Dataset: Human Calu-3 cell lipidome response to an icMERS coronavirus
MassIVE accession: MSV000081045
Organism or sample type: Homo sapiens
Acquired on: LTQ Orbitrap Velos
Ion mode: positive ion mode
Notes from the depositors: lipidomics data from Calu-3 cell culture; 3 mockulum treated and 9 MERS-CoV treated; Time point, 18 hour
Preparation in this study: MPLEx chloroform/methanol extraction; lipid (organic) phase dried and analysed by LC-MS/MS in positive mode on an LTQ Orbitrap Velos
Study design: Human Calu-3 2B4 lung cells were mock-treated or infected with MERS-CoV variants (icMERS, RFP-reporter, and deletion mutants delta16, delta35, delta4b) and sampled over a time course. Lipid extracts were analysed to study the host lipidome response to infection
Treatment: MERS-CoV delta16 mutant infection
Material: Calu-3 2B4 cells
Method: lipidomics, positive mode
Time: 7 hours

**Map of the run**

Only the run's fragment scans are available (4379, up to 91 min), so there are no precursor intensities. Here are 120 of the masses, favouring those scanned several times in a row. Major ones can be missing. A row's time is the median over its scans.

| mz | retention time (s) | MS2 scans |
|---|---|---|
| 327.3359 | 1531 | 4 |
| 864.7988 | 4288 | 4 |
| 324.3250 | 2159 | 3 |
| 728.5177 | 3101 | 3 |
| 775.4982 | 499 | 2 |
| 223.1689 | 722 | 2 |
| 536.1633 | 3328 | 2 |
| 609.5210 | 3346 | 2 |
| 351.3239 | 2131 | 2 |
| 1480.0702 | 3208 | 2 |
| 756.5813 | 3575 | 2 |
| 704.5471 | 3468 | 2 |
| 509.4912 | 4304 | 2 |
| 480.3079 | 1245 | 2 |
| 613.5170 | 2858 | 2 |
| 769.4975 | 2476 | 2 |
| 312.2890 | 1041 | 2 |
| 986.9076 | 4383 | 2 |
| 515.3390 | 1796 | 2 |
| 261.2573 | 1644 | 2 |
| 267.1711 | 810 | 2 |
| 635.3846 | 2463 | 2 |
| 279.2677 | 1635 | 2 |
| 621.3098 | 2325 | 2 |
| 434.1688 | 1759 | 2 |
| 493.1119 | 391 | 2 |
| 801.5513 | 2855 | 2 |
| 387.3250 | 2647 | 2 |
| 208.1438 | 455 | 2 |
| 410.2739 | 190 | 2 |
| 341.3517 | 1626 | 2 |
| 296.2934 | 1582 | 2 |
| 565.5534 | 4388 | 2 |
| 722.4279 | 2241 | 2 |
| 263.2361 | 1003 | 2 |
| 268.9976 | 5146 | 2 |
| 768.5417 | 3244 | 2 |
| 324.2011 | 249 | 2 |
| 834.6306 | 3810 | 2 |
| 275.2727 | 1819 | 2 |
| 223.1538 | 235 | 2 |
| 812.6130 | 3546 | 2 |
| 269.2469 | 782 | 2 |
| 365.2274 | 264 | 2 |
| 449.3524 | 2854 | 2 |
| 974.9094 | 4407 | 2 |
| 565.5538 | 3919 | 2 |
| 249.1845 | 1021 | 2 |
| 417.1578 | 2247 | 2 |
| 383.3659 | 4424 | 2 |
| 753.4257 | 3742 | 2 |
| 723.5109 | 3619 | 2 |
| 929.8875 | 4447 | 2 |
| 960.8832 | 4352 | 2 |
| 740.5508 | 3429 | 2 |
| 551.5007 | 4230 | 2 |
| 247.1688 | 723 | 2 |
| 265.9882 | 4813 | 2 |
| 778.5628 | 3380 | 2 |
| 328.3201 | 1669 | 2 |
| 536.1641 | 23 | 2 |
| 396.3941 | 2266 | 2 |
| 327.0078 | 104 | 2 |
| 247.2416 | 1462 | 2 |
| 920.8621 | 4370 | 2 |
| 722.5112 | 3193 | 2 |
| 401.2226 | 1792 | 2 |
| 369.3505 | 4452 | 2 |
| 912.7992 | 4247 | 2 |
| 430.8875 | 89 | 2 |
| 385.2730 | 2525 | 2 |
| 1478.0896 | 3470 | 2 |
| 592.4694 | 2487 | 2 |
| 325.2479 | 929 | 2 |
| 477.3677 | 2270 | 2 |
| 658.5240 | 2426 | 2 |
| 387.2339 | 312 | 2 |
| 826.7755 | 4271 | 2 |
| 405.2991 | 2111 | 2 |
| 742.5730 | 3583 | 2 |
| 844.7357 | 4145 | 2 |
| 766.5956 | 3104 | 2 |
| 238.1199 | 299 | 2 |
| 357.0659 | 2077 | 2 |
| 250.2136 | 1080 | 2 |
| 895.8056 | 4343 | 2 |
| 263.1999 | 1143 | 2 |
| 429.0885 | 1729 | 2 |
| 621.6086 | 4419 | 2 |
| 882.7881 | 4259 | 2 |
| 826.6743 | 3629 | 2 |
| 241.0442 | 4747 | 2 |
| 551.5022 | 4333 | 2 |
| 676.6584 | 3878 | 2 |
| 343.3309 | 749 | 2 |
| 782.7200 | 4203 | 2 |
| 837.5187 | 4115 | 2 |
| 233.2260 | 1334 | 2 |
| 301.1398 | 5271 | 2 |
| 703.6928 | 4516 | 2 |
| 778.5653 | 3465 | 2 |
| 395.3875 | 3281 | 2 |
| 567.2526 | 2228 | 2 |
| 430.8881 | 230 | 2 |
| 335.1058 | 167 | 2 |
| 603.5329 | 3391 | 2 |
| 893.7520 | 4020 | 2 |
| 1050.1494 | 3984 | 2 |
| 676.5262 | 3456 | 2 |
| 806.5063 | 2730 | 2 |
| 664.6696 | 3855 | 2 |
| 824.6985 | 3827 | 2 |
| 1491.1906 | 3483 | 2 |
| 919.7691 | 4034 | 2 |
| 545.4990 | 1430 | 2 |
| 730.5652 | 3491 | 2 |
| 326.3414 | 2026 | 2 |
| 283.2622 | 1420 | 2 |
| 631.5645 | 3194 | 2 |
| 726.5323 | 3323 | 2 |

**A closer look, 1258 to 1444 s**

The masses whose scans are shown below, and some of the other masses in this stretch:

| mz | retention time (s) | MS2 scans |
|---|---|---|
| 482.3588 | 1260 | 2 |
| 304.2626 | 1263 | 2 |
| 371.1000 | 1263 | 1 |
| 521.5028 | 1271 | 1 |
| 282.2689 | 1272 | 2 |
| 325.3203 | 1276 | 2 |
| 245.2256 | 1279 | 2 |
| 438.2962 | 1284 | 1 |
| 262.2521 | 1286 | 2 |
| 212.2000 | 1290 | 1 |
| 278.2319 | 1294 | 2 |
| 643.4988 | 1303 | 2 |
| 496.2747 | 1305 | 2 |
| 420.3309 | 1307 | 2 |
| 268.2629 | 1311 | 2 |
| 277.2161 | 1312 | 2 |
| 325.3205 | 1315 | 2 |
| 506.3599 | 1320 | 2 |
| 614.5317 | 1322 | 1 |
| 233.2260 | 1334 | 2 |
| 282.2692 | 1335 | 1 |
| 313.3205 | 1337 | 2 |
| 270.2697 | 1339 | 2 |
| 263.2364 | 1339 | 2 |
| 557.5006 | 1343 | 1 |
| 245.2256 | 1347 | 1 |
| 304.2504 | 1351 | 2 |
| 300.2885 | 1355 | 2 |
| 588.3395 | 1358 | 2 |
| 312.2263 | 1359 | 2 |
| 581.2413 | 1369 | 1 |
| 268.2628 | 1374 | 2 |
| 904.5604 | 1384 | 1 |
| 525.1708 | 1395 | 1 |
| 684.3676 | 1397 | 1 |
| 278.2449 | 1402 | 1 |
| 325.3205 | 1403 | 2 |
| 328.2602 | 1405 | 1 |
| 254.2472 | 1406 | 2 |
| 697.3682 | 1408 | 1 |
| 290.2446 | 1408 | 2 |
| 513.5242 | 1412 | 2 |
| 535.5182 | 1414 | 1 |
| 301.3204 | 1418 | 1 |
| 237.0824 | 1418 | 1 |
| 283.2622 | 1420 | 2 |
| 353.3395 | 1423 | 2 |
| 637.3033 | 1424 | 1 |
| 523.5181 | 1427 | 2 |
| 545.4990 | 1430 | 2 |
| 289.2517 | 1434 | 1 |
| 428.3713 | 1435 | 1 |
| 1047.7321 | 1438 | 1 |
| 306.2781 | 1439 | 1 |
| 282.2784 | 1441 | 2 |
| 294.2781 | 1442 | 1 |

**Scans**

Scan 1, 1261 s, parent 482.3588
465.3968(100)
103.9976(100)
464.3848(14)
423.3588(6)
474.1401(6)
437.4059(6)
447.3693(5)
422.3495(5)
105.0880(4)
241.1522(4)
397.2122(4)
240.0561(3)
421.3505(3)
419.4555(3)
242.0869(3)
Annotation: Composition C24H53NO6P+; not identified further. A better scan would help confirm this.

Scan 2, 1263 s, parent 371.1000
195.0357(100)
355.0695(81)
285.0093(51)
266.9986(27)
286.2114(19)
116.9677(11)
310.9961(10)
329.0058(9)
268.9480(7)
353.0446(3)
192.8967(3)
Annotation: Likely siloxane background ion. Estimated probability 0.95.

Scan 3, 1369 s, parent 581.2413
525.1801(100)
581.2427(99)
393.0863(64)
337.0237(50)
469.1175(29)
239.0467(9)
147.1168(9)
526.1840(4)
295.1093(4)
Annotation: Neutral losses: C4H8 to 525.1801. Small ions: 147.1168 C11H15+. Formula candidates: C30H37N4O6S+ 0.12. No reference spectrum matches.

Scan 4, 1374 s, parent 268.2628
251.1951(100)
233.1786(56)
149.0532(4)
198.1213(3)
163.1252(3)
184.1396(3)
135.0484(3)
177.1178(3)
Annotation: Composition C17H34NO+; not identified further. A better scan would help confirm this. Much of the strong signal is not assigned to this ion.

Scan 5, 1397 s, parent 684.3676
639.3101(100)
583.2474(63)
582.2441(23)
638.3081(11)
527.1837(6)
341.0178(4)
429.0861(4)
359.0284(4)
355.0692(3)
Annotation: Likely siloxane background ion. A better scan would help confirm this. Estimated probability 0.93.

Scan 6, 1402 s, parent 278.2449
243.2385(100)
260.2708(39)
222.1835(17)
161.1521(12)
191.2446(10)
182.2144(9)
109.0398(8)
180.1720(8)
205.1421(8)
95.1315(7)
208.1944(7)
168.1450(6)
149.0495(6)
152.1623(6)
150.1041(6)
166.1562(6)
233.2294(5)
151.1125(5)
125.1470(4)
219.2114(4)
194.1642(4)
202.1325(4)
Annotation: Neutral losses: C4H8 to 222.1835. Ion formula probably C16H33NNaO+. This ion alone may not settle the call.

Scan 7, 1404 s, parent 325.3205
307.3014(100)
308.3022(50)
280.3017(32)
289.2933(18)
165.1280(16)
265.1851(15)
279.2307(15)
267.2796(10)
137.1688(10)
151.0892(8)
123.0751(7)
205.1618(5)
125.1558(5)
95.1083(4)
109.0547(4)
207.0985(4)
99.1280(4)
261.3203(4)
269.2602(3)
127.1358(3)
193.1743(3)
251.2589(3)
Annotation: Ion formula probably C20H41N2O+. A better scan would help confirm this. Much of the strong signal is not assigned to this ion.

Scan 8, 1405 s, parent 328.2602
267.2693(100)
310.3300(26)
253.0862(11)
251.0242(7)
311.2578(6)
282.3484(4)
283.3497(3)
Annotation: Composition C20H35NNaO+; not identified further. This ion alone may not settle the call.

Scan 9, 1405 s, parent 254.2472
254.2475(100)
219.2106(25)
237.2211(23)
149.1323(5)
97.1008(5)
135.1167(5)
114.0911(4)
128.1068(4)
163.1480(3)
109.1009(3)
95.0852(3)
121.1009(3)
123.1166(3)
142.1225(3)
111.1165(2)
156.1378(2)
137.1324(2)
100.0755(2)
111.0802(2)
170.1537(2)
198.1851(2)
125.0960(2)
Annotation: C16H32NO+; most likely C16H31NO as [M+H]+. No structure assigned. Estimated probability 0.91. Likely class: Fatty Acyls.

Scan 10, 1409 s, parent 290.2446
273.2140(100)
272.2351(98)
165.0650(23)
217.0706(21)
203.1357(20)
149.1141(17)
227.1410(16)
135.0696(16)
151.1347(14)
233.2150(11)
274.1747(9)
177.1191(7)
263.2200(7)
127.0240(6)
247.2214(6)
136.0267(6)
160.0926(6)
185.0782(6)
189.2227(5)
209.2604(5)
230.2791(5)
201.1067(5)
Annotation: Neutral losses: H2O to 272.2351. Ion formula probably C17H33NNaO+. This ion alone may not settle the call.

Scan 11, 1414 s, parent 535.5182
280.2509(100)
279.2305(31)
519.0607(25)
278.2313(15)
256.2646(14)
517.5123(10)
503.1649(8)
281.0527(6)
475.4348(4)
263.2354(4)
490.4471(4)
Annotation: Ion formula probably C34H67N2O2+. Estimated probability 0.55.

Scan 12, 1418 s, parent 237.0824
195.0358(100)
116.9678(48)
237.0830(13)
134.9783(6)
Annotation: Likely inorganic or metal-containing ion. Estimated probability 0.93.

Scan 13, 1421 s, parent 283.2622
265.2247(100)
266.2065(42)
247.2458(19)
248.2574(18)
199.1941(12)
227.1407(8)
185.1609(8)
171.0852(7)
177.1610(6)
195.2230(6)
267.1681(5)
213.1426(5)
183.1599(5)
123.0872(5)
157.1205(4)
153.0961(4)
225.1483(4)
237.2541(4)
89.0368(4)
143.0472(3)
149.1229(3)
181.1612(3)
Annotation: Ion formula probably C18H35O2+. Much of the strong signal is not assigned to this ion.

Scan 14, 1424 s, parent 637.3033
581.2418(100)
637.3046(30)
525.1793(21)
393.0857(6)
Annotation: Neutral losses: C4H8 to 581.2418. Formula candidates: C29H49O15+ 0.19. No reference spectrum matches.

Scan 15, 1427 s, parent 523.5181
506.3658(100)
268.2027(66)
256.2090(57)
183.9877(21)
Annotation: Ion formula probably C33H67N2O2+. A better scan would help confirm this. Much of the strong signal is not assigned to this ion.

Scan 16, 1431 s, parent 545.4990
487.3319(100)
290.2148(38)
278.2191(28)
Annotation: Ion formula probably C33H66N2NaO2+. This ion alone may not settle the call. Much of the strong signal is not assigned to this ion.

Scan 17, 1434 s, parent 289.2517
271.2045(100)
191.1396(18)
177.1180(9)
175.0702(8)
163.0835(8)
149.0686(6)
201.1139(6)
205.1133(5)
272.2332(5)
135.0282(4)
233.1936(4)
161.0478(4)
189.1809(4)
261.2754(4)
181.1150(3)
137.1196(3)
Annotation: Composition C20H33O+; not identified further. A better scan would help confirm this. Much of the strong signal is not assigned to this ion.

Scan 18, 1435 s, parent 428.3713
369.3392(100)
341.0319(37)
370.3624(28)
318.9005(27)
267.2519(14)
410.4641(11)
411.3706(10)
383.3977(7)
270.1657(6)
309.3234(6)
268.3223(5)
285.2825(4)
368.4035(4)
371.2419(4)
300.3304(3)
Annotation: Ion formula probably C25H50NO4+. A better scan would help confirm this.

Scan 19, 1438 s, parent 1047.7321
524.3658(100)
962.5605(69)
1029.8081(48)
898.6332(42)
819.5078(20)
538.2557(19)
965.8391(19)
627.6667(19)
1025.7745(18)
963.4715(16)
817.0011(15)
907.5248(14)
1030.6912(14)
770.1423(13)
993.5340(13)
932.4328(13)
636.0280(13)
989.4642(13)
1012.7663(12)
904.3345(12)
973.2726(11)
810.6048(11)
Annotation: Composition C52H109N2O14P2+; not identified further. A better scan would help confirm this. Much of the strong signal is not assigned to this ion.

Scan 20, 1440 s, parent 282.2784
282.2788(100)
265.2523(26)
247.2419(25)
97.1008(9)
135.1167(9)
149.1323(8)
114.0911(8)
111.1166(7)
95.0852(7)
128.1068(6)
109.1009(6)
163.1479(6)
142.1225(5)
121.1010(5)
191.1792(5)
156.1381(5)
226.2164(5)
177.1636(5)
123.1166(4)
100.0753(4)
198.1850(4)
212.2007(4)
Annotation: Lipid FA 18:1 amide (C18H35NO, [M+H]+), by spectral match. Double-bond position and branching are not determined. (fatty acid amide)

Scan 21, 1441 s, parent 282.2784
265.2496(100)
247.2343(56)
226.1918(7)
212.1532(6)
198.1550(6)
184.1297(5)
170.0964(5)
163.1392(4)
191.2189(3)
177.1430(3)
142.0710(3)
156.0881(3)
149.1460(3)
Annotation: Ion formula probably C18H36NO+.

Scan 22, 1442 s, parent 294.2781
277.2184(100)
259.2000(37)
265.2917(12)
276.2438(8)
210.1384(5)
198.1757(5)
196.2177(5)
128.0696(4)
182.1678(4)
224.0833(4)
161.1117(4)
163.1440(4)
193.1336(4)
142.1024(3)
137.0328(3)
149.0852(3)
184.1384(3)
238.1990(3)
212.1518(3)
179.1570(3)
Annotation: Composition C19H36NO+; not identified further. A better scan would help confirm this.

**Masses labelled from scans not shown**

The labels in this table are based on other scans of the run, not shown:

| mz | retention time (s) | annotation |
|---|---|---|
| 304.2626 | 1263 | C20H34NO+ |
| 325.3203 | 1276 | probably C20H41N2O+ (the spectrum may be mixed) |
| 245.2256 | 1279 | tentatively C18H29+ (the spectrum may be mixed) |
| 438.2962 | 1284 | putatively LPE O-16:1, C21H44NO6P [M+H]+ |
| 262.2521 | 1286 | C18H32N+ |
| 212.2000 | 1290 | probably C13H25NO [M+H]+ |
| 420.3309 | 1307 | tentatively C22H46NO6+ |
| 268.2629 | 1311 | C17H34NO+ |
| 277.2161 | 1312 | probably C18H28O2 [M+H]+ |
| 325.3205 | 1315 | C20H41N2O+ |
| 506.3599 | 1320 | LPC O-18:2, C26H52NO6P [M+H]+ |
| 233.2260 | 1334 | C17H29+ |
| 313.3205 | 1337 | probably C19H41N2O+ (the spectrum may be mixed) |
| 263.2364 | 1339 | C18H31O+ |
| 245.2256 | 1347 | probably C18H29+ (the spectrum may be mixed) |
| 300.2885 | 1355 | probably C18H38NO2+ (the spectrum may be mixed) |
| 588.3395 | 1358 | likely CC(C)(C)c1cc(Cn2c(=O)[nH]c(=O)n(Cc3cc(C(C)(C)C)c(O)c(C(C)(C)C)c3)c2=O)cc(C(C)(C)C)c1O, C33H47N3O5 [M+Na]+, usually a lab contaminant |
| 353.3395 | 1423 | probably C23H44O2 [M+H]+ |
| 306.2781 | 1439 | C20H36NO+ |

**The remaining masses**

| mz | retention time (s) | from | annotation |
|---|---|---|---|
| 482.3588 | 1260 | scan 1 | probably C24H53NO6P+ |
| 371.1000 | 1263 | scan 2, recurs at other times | probably a siloxane background ion (perhaps background, or a peak's tail) |
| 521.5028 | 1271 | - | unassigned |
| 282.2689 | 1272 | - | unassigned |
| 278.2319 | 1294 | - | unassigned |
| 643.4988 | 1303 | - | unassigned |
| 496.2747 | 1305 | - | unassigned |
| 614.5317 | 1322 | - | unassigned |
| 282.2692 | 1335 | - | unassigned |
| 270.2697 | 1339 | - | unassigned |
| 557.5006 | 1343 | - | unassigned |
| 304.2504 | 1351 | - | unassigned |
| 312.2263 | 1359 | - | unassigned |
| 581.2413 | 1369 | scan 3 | unassigned |
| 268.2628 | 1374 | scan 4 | probably C17H34NO+ (the spectrum may be mixed) |
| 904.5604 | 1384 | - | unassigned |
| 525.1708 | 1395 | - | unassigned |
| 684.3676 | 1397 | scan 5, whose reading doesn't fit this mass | unassigned |
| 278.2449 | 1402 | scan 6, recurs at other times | tentatively C16H33NNaO+ (perhaps background, or a peak's tail) |
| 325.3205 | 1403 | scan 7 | tentatively C20H41N2O+ (the spectrum may be mixed) |
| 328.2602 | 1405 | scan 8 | probably C20H35NNaO+ |
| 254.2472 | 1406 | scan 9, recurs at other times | probably C16H31NO [M+H]+ (perhaps background, or a peak's tail) |
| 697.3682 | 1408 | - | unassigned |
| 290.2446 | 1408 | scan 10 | tentatively C17H33NNaO+ |
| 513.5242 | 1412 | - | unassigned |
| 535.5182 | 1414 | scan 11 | tentatively C34H67N2O2+ |
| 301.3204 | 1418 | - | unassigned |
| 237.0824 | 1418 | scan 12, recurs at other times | probably an inorganic or metal-containing ion (perhaps background, or a peak's tail) |
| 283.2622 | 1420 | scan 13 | tentatively C18H35O2+ (the spectrum may be mixed) |
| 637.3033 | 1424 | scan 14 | unassigned |
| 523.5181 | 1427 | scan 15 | tentatively C33H67N2O2+ (the spectrum may be mixed) |
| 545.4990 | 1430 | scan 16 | tentatively C33H66N2NaO2+ (the spectrum may be mixed) |
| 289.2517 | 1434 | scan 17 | probably C20H33O+ (the spectrum may be mixed) |
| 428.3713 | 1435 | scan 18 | tentatively C25H50NO4+ |
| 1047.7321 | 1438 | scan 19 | probably C52H109N2O14P2+ (the spectrum may be mixed) |
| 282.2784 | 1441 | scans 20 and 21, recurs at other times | putatively FA 18:1 amide, C18H35NO [M+H]+, usually a lab contaminant (perhaps background, or a peak's tail) |
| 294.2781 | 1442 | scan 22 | probably C19H36NO+ |